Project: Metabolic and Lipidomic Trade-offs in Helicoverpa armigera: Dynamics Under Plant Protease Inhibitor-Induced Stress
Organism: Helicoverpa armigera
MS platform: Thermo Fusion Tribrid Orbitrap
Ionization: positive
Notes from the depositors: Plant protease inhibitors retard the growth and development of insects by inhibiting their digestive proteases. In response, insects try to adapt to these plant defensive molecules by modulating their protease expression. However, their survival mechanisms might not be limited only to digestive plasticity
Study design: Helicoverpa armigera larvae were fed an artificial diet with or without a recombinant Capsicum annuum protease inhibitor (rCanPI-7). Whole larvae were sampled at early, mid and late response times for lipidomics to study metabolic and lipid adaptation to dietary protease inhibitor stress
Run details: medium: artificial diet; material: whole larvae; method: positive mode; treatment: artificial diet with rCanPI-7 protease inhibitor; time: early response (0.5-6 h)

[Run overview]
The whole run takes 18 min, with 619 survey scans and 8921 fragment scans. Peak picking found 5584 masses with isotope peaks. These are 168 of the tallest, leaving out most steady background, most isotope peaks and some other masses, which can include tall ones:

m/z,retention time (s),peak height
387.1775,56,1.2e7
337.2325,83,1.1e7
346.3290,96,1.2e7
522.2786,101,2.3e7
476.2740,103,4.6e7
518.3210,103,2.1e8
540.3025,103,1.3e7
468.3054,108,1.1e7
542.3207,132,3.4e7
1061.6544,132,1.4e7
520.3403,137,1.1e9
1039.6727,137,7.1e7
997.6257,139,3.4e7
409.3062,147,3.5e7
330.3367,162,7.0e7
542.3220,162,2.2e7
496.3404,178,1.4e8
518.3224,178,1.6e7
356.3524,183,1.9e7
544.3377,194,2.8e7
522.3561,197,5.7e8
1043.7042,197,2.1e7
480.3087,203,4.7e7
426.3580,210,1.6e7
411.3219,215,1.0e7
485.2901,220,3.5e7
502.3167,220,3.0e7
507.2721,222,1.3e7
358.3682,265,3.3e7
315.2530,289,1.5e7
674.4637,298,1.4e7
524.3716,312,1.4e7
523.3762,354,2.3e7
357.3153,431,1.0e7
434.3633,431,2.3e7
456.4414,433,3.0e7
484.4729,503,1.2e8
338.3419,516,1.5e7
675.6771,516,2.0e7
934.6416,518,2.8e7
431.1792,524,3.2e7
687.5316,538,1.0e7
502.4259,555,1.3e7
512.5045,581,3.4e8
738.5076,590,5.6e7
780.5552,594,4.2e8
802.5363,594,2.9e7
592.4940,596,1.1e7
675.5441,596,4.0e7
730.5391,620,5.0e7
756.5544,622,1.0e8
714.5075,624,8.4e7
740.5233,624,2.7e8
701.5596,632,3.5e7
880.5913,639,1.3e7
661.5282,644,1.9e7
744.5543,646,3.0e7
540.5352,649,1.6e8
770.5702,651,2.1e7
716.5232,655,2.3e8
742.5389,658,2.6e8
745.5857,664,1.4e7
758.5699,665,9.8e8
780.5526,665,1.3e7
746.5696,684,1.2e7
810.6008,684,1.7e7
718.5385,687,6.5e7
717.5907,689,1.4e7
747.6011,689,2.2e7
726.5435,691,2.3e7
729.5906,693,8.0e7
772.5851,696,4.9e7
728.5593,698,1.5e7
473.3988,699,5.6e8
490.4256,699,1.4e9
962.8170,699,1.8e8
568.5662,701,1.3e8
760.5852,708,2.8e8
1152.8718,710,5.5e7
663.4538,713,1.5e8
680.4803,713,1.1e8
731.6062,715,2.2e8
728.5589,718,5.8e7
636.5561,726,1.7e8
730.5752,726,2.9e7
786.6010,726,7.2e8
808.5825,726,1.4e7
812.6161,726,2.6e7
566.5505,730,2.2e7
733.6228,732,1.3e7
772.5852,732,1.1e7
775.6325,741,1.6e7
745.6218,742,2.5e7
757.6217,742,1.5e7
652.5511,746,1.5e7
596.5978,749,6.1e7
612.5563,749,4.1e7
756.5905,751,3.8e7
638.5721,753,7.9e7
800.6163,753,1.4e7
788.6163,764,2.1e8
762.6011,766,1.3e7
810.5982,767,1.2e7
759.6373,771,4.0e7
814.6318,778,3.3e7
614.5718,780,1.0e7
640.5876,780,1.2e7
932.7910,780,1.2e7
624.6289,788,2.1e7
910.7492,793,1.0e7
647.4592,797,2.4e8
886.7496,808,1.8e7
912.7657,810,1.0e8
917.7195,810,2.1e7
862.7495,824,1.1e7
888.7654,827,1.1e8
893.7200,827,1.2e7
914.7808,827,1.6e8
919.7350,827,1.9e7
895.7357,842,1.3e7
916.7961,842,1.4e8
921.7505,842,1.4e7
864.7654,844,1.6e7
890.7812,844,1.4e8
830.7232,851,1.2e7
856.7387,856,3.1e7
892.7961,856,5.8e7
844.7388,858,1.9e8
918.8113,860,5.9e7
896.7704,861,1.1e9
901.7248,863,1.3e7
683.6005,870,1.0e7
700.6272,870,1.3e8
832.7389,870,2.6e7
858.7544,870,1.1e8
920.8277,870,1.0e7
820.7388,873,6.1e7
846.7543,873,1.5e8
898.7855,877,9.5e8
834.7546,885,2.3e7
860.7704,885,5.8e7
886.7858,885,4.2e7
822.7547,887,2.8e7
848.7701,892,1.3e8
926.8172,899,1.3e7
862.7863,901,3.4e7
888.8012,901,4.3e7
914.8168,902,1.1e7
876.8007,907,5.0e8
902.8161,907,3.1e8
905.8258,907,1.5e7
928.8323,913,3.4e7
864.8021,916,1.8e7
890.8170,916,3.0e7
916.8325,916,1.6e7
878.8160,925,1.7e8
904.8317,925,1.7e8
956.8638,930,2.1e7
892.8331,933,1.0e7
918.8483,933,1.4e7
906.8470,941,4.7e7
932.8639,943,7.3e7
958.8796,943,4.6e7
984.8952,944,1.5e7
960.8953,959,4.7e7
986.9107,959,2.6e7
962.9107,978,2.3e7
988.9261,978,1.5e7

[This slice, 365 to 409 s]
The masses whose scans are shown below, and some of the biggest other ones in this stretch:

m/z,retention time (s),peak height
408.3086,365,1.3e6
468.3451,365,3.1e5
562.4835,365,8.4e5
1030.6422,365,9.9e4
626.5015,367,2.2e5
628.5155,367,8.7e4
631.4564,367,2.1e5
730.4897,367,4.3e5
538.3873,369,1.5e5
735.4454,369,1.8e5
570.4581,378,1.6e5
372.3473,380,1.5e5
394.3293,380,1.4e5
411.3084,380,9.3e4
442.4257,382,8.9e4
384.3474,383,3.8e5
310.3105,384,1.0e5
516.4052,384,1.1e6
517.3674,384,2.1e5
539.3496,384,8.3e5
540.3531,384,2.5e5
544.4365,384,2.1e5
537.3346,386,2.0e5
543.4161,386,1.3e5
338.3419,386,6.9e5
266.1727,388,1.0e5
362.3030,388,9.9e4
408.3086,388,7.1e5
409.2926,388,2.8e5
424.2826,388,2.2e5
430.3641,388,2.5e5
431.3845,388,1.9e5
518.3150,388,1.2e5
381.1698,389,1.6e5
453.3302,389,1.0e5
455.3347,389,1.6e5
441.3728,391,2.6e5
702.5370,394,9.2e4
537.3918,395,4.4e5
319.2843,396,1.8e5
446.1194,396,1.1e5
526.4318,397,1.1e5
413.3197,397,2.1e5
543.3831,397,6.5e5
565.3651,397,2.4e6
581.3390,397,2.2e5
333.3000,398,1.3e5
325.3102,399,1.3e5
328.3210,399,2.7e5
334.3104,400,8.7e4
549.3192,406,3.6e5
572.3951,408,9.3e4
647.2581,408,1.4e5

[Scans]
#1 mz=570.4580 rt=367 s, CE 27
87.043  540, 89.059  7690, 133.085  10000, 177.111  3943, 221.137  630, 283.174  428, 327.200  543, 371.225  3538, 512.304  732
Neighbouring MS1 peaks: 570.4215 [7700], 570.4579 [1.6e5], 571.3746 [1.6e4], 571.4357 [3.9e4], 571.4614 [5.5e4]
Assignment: C29H64NO9+; most likely C29H60O9 as [M+NH4]+. No structure assigned. Class: Organooxygen compounds.
Chance of each structure for C29H60O9 [M+NH4]+: CCCCCCCCCCCC(C)OCCOCCOCCOCCOCCOCCOCCOCCO: 26%; CCCCCCCCCCCCCOCCOCCOCCOCCOCCOCCOCCOCCO: 14%; CCCCCCCCCCC(CC)OCCOCCOCCOCCOCCOCCOCCOCCO (in silico): 4%; CCCCCCC(CCCCCC)OCCOCCOCCOCCOCCOCCOCCOCCO (in silico): 3%; not listed: 53%
Fragment ions: 87.043 C4H7O2+; 89.059 C4H9O2+; 133.085 C6H13O3+; 177.111 C8H17O4+; 221.137 C10H21O5+; 283.174 C12H27O7+; 327.200 C14H31O8+; 371.225 C16H35O9+

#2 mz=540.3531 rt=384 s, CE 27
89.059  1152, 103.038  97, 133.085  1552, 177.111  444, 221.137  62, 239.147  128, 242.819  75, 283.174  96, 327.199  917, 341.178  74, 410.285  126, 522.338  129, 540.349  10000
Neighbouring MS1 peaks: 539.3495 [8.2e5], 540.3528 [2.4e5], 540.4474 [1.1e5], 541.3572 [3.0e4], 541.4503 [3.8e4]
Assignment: The ion is best explained as C29H50NO8+.
Fragment ions: 103.038 C4H7O3+; 239.147 C10H23O6+; 283.174 C12H27O7+; 327.199 C14H31O8+; 540.349 C29H50NO8+ (precursor)

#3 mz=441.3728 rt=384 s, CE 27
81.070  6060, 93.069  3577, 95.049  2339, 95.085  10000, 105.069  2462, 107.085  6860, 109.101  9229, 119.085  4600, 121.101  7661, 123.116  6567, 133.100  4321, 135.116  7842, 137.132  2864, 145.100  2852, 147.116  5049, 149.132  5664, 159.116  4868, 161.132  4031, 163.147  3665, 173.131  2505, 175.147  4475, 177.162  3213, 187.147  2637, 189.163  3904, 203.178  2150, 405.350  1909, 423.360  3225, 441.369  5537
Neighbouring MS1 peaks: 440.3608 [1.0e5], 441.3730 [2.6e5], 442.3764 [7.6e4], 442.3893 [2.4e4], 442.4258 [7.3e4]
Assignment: Ion formula C30H49O2+; adduct and structure open. Class: Prenol lipids.
Chance of each structure for C30H48O2 [M+H]+: allobetulone, CC1(C)CCC23CCC4(C)C(CCC5C6(C)CCC(=O)C(C)(C)C6CCC54C)C2C1OC3: 8%; Betulinaldehyde, C=C(C)C1CCC2(C=O)CCC3(C)C(CCC4C5(C)CCC(O)C(C)(C)C5CCC43C)C12: 4%; CC1(C)CCC23CCC4(C)C(CCC5C6(C)C(=O)CCC(C)(C)C6CCC54C)C2C1OC3: 4%; C=C(C=O)C1CCC2(C)CCC3(C)C(CCC4C5(C)CCC(O)C(C)(C)C5CCC43C)C12: 3%; not listed: 81%
Fragment ions: 81.070 C6H9+; 93.069 C7H9+; 95.049 C6H7O+; 95.085 C7H11+; 105.069 C8H9+; 107.085 C8H11+; 109.101 C8H13+; 119.085 C9H11+; 121.101 C9H13+; 123.116 C9H15+; 133.100 C10H13+; 135.116 C10H15+; 137.132 C10H17+; 145.100 C11H13+; 147.116 C11H15+; 149.132 C11H17+; 159.116 C12H15+; 161.132 C12H17+; 163.147 C12H19+; 173.131 C13H17+; 175.147 C13H19+; 177.162 C13H21+; 187.147 C14H19+; 189.163 C14H21+; 203.178 C15H23+; 405.350 C30H45+ loss of 2 H2O; 423.360 C30H47O+ loss of H2O; 441.369 C30H49O2+ (precursor)

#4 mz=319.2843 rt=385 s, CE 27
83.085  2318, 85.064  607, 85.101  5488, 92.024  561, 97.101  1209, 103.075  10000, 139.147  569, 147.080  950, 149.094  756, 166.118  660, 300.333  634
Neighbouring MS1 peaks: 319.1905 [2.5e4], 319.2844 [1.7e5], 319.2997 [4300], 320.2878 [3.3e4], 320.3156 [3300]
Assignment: C18H39O4+; most likely C18H38O4 as [M+H]+. No structure assigned.
Chance of each structure for C18H38O4 [M+H]+: 1-[2-[2-(2-methoxyethoxy)ethoxy]ethoxy]undecane, CCCCCCCCCCCOCCOCCOCCOC: 11%; not listed: 89%
Fragment ions: 83.085 C6H11+; 85.064 C5H9O+; 85.101 C6H13+; 97.101 C7H13+; 103.075 C5H11O2+; 139.147 C10H19+

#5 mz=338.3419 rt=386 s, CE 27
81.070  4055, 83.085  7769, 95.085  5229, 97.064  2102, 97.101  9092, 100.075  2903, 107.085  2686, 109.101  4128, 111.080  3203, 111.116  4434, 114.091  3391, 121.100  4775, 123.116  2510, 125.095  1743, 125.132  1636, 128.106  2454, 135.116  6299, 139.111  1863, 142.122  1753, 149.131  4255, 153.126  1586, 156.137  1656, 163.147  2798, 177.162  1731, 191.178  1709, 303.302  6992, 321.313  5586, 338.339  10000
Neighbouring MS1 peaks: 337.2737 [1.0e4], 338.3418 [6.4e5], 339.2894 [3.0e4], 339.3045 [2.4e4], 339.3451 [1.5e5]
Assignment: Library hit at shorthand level: FA 22:1 amide | C22H43NO | [M+H]+. Double-bond position and branching are not determined.
Fragment ions: 81.070 C6H9+; 83.085 C6H11+; 95.085 C7H11+; 97.064 C6H9O+; 97.101 C7H13+; 100.075 C5H10NO+; 107.085 C8H11+; 109.101 C8H13+; 111.080 C7H11O+; 111.116 C8H15+; 114.091 C6H12NO+; 121.100 C9H13+; 123.116 C9H15+; 125.095 C8H13O+; 125.132 C9H17+; 128.106 C7H14NO+; 135.116 C10H15+; 139.111 C9H15O+; 142.122 C8H16NO+; 149.131 C11H17+; 153.126 C10H17O+; 156.137 C9H18NO+; 163.147 C12H19+; 177.162 C13H21+; 303.302 C22H39+ loss of H2O + NH3; 321.313 C22H41O+ loss of NH3; 338.339 C22H44NO+ (precursor)

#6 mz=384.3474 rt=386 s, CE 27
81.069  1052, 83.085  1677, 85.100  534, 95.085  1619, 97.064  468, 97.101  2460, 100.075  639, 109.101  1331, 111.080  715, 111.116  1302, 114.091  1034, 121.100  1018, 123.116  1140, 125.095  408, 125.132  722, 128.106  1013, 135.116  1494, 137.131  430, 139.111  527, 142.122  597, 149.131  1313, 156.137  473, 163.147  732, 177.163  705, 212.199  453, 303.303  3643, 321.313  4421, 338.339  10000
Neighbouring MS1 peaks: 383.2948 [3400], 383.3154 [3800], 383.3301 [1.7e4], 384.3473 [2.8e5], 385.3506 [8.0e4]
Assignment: C23H46NO3+; most likely C23H45NO3 as [M+H]+. No structure assigned.
Chance of each structure for C23H45NO3 [M+H]+: 23-amino-23-oxotricosanoic acid, NC(=O)CCCCCCCCCCCCCCCCCCCCCC(=O)O: 14%; not listed: 86%
Fragment ions: 81.069 C6H9+; 83.085 C6H11+; 85.100 C6H13+; 95.085 C7H11+; 97.064 C6H9O+; 97.101 C7H13+; 100.075 C5H10NO+; 109.101 C8H13+; 111.080 C7H11O+; 111.116 C8H15+; 114.091 C6H12NO+; 121.100 C9H13+; 123.116 C9H15+; 125.095 C8H13O+; 125.132 C9H17+; 128.106 C7H14NO+; 135.116 C10H15+; 137.131 C10H17+; 139.111 C9H15O+; 142.122 C8H16NO+; 149.131 C11H17+; 156.137 C9H18NO+; 163.147 C12H19+; 177.163 C13H21+; 212.199 C13H26NO+; 303.303 C22H39+; 321.313 C22H41O+ loss of CH5NO2; 338.339 C22H44NO+ loss of CH2O2

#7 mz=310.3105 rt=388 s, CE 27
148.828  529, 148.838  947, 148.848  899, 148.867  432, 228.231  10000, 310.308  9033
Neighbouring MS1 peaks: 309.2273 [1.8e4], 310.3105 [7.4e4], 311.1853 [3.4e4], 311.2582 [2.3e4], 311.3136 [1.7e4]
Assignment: Tentatively N-cyclohexyltetradecanamide, CCCCCCCCCCCCCC(=O)NC1CCCCC1 or a related isomer (C20H39NO, [M+H]+).
Fragment ions: 228.231 C14H30NO+ loss of C6H10; 310.308 C20H40NO+ (precursor)

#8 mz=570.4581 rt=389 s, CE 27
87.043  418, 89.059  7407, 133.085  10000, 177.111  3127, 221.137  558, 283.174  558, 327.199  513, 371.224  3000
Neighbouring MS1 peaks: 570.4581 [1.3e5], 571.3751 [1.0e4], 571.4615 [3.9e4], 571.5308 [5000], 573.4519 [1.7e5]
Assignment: C29H64NO9+; most likely C29H60O9 as [M+NH4]+. No structure assigned. Class: Organooxygen compounds.
Chance of each structure for C29H60O9 [M+NH4]+: CCCCCCCCCCCC(C)OCCOCCOCCOCCOCCOCCOCCOCCO: 26%; CCCCCCCCCCCCCOCCOCCOCCOCCOCCOCCOCCOCCO: 14%; CCCCCCCCCCC(CC)OCCOCCOCCOCCOCCOCCOCCOCCO (in silico): 4%; CCCCCCC(CCCCCC)OCCOCCOCCOCCOCCOCCOCCOCCO (in silico): 3%; not listed: 53%
Fragment ions: 87.043 C4H7O2+; 89.059 C4H9O2+; 133.085 C6H13O3+; 177.111 C8H17O4+; 221.137 C10H21O5+; 283.174 C12H27O7+; 327.199 C14H31O8+; 371.224 C16H35O9+

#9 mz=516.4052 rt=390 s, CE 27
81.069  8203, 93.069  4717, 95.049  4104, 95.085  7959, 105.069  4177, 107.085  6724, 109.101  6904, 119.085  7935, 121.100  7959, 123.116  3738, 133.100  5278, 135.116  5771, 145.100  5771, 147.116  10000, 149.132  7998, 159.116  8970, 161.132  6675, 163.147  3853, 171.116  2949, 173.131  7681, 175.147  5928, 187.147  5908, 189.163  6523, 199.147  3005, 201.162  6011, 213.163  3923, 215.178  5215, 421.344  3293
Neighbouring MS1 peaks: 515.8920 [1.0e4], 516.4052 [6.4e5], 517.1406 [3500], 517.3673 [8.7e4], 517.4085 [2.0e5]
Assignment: C32H54NO4+; most likely C32H50O4 as [M+NH4]+. No structure assigned.
Fragment ions: 81.069 C6H9+; 93.069 C7H9+; 95.049 C6H7O+; 95.085 C7H11+; 105.069 C8H9+; 107.085 C8H11+; 109.101 C8H13+; 119.085 C9H11+; 121.100 C9H13+; 123.116 C9H15+; 133.100 C10H13+; 135.116 C10H15+; 145.100 C11H13+; 147.116 C11H15+; 149.132 C11H17+; 159.116 C12H15+; 161.132 C12H17+; 163.147 C12H19+; 171.116 C13H15+; 173.131 C13H17+; 175.147 C13H19+; 187.147 C14H19+; 189.163 C14H21+; 199.147 C15H19+; 201.162 C15H21+; 213.163 C16H21+; 215.178 C16H23+; 421.344 C30H45O+

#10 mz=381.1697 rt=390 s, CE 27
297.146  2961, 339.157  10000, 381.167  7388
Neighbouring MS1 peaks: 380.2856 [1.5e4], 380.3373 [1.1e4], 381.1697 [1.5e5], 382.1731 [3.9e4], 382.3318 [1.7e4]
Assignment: Tentative composition C23H25O5+.
Fragment ions: 297.146 C19H21O3+ loss of C4H4O2; 339.157 C21H23O4+ loss of C2H2O; 381.167 C23H25O5+ (precursor)

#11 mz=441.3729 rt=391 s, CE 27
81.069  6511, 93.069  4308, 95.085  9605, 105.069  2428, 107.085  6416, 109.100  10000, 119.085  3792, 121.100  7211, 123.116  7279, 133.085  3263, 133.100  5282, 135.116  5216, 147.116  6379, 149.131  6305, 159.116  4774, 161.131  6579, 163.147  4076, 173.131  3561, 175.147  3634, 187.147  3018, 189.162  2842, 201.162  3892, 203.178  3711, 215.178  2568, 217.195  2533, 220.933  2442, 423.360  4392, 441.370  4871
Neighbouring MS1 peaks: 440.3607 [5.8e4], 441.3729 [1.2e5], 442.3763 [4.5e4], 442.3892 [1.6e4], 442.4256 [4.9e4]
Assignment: Ion formula C30H49O2+; adduct and structure open.
Fragment ions: 81.069 C6H9+; 93.069 C7H9+; 95.085 C7H11+; 105.069 C8H9+; 107.085 C8H11+; 109.100 C8H13+; 119.085 C9H11+; 121.100 C9H13+; 123.116 C9H15+; 133.100 C10H13+; 135.116 C10H15+; 147.116 C11H15+; 149.131 C11H17+; 159.116 C12H15+; 161.131 C12H17+; 163.147 C12H19+; 173.131 C13H17+; 175.147 C13H19+; 187.147 C14H19+; 189.162 C14H21+; 201.162 C15H21+; 203.178 C15H23+; 215.178 C16H23+; 217.195 C16H25+; 423.360 C30H47O+ loss of H2O; 441.370 C30H49O2+ (precursor)

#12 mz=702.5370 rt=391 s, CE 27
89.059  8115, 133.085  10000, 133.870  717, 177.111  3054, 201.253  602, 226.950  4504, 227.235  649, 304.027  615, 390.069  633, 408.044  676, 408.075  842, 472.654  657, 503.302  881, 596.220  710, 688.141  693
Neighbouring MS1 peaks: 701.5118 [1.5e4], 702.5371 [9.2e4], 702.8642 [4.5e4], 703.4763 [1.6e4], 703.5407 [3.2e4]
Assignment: Tentatively CCCCCCCCCCCCCOCCOCCOCCOCCOCCOCCOCCOCCOCCOCCOCCO or a related isomer (C35H72O12, [M+NH4]+).
Chance of each structure for C35H72O12 [M+NH4]+: CCCCCCCCCCCCCOCCOCCOCCOCCOCCOCCOCCOCCOCCOCCOCCO: 45%; not listed: 55%
Fragment ions: 89.059 C4H9O2+; 133.085 C6H13O3+; 177.111 C8H17O4+; 227.235 C15H31O+

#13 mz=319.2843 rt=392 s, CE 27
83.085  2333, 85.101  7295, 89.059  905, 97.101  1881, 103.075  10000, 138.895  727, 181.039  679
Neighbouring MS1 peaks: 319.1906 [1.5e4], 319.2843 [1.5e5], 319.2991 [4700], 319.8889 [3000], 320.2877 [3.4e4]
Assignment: C18H39O4+; most likely C18H38O4 as [M+H]+. No structure assigned. Class: Organooxygen compounds.
Chance of each structure for C18H38O4 [M+H]+: 1-[2-[2-(2-methoxyethoxy)ethoxy]ethoxy]undecane, CCCCCCCCCCCOCCOCCOCCOC: 11%; not listed: 89%
Fragment ions: 83.085 C6H11+; 85.101 C6H13+; 97.101 C7H13+; 103.075 C5H11O2+

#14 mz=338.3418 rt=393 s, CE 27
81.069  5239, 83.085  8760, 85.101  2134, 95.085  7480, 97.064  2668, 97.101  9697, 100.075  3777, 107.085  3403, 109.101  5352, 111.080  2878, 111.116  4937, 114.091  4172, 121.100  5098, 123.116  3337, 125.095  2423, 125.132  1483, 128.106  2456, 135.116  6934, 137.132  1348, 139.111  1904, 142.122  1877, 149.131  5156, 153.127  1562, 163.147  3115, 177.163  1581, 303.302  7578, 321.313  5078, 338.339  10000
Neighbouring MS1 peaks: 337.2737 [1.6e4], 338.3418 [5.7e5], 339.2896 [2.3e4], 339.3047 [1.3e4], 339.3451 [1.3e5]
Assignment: Ion formula C22H44NO+; adduct and structure open. Class: Fatty Acyls. Possibly formed in the source.
Fragment ions: 81.069 C6H9+; 83.085 C6H11+; 85.101 C6H13+; 95.085 C7H11+; 97.064 C6H9O+; 97.101 C7H13+; 100.075 C5H10NO+; 107.085 C8H11+; 109.101 C8H13+; 111.080 C7H11O+; 111.116 C8H15+; 114.091 C6H12NO+; 121.100 C9H13+; 123.116 C9H15+; 125.095 C8H13O+; 125.132 C9H17+; 128.106 C7H14NO+; 135.116 C10H15+; 137.132 C10H17+; 139.111 C9H15O+; 142.122 C8H16NO+; 149.131 C11H17+; 153.127 C10H17O+; 163.147 C12H19+; 177.163 C13H21+; 303.302 C22H39+ loss of H2O + NH3; 321.313 C22H41O+ loss of NH3; 338.339 C22H44NO+ (precursor)

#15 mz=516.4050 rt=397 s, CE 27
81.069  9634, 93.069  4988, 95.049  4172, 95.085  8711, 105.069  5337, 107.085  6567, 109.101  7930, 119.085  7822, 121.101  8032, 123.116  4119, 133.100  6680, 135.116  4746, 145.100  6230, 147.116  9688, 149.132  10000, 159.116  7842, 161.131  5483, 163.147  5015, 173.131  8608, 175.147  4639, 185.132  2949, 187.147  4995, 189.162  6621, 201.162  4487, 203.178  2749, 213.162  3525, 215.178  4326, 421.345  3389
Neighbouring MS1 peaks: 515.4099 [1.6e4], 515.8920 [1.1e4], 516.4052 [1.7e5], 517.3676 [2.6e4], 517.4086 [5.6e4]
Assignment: C32H54NO4+; most likely C32H50O4 as [M+NH4]+. No structure assigned.
Fragment ions: 81.069 C6H9+; 93.069 C7H9+; 95.049 C6H7O+; 95.085 C7H11+; 105.069 C8H9+; 107.085 C8H11+; 109.101 C8H13+; 119.085 C9H11+; 121.101 C9H13+; 123.116 C9H15+; 133.100 C10H13+; 135.116 C10H15+; 145.100 C11H13+; 147.116 C11H15+; 149.132 C11H17+; 159.116 C12H15+; 161.131 C12H17+; 163.147 C12H19+; 173.131 C13H17+; 175.147 C13H19+; 185.132 C14H17+; 187.147 C14H19+; 189.162 C14H21+; 201.162 C15H21+; 203.178 C15H23+; 213.162 C16H21+; 215.178 C16H23+; 421.345 C30H45O+

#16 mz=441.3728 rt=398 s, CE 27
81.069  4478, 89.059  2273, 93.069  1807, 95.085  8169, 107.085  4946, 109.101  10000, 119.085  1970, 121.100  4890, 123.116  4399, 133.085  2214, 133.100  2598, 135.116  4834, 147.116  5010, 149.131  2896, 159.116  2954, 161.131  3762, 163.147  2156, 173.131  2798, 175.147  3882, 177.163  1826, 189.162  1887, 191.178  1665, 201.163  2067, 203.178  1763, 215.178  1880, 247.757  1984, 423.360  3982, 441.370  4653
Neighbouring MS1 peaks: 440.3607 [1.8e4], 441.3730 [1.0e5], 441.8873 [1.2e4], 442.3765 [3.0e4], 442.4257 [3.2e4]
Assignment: C30H49O2+; most likely C30H48O2 as [M+H]+. No structure assigned.
Chance of each structure for C30H48O2 [M+H]+: allobetulone, CC1(C)CCC23CCC4(C)C(CCC5C6(C)CCC(=O)C(C)(C)C6CCC54C)C2C1OC3: 8%; Canophyllal, CC1C(=O)CCC2C1(C)CCC1C2(C)CCC2(C)C3CC(C)(C)CCC3(C=O)CCC12C: 6%; not listed: 86%
Fragment ions: 81.069 C6H9+; 93.069 C7H9+; 95.085 C7H11+; 107.085 C8H11+; 109.101 C8H13+; 119.085 C9H11+; 121.100 C9H13+; 123.116 C9H15+; 133.100 C10H13+; 135.116 C10H15+; 147.116 C11H15+; 149.131 C11H17+; 159.116 C12H15+; 161.131 C12H17+; 163.147 C12H19+; 173.131 C13H17+; 175.147 C13H19+; 177.163 C13H21+; 189.162 C14H21+; 191.178 C14H23+; 201.163 C15H21+; 203.178 C15H23+; 215.178 C16H23+; 423.360 C30H47O+ loss of H2O; 441.370 C30H49O2+ (precursor)

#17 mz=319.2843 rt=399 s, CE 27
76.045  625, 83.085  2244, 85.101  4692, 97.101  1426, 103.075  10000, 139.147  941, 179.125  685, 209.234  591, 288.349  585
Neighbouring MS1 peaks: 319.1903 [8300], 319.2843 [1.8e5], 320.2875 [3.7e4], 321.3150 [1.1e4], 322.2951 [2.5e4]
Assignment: C18H39O4+; most likely C18H38O4 as [M+H]+. No structure assigned.
Chance of each structure for C18H38O4 [M+H]+: 1-[2-[2-(2-methoxyethoxy)ethoxy]ethoxy]undecane, CCCCCCCCCCCOCCOCCOCCOC: 11%; not listed: 89%
Fragment ions: 83.085 C6H11+; 85.101 C6H13+; 97.101 C7H13+; 103.075 C5H11O2+; 139.147 C10H19+

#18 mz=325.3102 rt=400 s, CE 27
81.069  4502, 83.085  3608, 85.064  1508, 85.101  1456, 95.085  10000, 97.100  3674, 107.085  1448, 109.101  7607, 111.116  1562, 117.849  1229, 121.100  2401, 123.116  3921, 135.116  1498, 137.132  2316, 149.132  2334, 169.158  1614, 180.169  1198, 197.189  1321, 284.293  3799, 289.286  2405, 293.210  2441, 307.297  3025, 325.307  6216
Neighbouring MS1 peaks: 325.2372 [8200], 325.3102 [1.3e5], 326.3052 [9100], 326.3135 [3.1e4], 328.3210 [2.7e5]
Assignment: Ion formula C21H41O2+; adduct and structure open.
Fragment ions: 81.069 C6H9+; 83.085 C6H11+; 85.064 C5H9O+; 85.101 C6H13+; 95.085 C7H11+; 97.100 C7H13+; 107.085 C8H11+; 109.101 C8H13+; 111.116 C8H15+; 121.100 C9H13+; 123.116 C9H15+; 135.116 C10H15+; 137.132 C10H17+; 149.132 C11H17+; 169.158 C11H21O+; 197.189 C13H25O+; 307.297 C21H39O+ loss of H2O; 325.307 C21H41O2+ (precursor)

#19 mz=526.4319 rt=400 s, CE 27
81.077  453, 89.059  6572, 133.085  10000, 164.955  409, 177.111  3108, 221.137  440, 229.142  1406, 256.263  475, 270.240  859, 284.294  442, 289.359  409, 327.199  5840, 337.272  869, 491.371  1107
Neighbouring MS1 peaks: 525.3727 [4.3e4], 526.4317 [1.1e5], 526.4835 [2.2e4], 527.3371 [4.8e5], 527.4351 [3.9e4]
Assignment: C27H60NO8+; most likely C27H56O8 as [M+NH4]+. No structure assigned.
Chance of each structure for C27H56O8 [M+NH4]+: CCCCCCCCCCCCCOCCOCCOCCOCCOCCOCCOCCO: 19%; CCCCCCCCCCCC(C)OCCOCCOCCOCCOCCOCCOCCO (in silico): 10%; not listed: 71%
Fragment ions: 229.142 C12H21O4+; 256.263 C16H34NO+; 270.240 C16H32NO2+; 284.294 C18H38NO+; 327.199 C14H31O8+

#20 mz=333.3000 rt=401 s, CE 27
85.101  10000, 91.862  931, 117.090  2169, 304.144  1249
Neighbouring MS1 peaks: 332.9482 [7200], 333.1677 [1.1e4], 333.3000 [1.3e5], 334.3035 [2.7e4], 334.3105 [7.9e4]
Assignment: Ion formula C19H41O4+; adduct and structure open.
Chance of each structure for C19H40O4 [M+H]+: 2-[2-[2-(2-propylheptoxy)propoxy]propoxy]propan-1-ol, CCCCCC(CCC)COC(C)COC(C)COC(C)CO: 6%; 2-[2-(2-decoxypropoxy)propoxy]propan-1-ol, CCCCCCCCCCOC(C)COC(C)COC(C)CO: 5%; 2-[2-(2-tridecoxyethoxy)ethoxy]ethanol, CCCCCCCCCCCCCOCCOCCOCCO: 3%; not listed: 86%
Fragment ions: 85.101 C6H13+; 117.090 C6H13O2+

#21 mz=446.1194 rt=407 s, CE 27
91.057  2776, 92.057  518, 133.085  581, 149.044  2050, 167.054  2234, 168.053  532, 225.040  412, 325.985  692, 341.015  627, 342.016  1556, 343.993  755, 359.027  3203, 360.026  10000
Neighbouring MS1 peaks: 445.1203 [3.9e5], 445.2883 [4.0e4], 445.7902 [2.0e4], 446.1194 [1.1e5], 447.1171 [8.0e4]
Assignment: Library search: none. Formula: undetermined. By mass alone: 149.044 C5H9O5+, 133.085 C6H13O3+.

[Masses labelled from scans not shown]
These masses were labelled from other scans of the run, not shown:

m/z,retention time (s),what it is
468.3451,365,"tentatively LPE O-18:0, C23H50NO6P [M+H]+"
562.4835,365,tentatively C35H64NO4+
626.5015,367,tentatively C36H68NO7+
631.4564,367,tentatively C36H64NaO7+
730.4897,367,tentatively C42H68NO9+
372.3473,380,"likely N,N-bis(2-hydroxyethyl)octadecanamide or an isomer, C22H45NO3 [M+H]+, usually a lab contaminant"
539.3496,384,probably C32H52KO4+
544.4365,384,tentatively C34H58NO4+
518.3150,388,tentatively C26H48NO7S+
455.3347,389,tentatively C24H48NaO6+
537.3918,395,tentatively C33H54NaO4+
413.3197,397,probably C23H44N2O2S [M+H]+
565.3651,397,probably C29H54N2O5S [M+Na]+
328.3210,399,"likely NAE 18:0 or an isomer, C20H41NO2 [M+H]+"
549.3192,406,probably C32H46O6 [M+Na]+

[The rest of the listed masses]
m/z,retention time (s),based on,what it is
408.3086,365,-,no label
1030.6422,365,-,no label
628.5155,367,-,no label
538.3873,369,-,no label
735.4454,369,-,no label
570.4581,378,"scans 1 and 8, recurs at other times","probably C29H60O9 [M+NH4]+ (perhaps background, or a peak's tail)"
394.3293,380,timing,"probably [M+Na]+ of the molecule that gives 372.3473 (likely N,N-bis(2-hydroxyethyl)octadecanamide or an isomer), usually a lab contaminant"
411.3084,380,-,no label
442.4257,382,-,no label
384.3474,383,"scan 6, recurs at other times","probably C23H45NO3 [M+H]+ (perhaps background, or a peak's tail)"
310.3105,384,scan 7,"tentatively N-cyclohexyltetradecanamide or an isomer, C20H39NO [M+H]+, usually a lab contaminant"
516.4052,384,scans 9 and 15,probably C32H50O4 [M+NH4]+
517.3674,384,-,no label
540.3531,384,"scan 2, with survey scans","probably an isotope peak of 539.3496, and not the ion that its scan alone suggests"
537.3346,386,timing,probably [M+K]+ of the molecule that gives 516.4052 (C32H50O4)
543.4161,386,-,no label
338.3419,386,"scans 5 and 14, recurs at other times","putatively FA 22:1 amide, C22H43NO [M+H]+, usually a lab contaminant (perhaps background, or a peak's tail)"
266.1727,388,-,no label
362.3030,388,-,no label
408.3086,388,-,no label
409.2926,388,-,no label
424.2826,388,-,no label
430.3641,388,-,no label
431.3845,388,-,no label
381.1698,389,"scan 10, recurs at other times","tentatively C23H25O5+ (perhaps background, or a peak's tail)"
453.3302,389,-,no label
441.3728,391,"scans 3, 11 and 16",probably C30H48O2 [M+H]+
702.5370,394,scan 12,"tentatively CCCCCCCCCCCCCOCCOCCOCCOCCOCCOCCOCCOCCOCCOCCOCCO or an isomer, C35H72O12 [M+NH4]+, usually a lab contaminant"
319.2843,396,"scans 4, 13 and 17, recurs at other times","probably C18H38O4 [M+H]+ (perhaps background, or a peak's tail)"
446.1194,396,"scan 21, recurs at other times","no label (perhaps background, or a peak's tail)"
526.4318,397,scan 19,probably C27H56O8 [M+NH4]+
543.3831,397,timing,probably [M+H]+ of the molecule that gives 565.3651 (C29H54N2O5S)
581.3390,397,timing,probably [M+K]+ of the molecule that gives 565.3651 (C29H54N2O5S)
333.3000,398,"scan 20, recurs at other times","C19H41O4+ (perhaps background, or a peak's tail)"
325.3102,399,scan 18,C21H41O2+
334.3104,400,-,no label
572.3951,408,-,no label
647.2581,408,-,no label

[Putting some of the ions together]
- At 380 s, 2 masses probably come from one molecule, likely N,N-bis(2-hydroxyethyl)octadecanamide or an isomer (C22H45NO3), usually a lab contaminant: 372.3473 [M+H]+ and 394.3293 [M+Na]+.
- At 384 s, 2 masses probably come from one molecule, C32H50O4: 516.4052 [M+NH4]+ and 537.3346 [M+K]+.
- At 397 s, 3 masses probably come from one molecule, C29H54N2O5S: 565.3651 [M+Na]+, 543.3831 [M+H]+ and 581.3390 [M+K]+.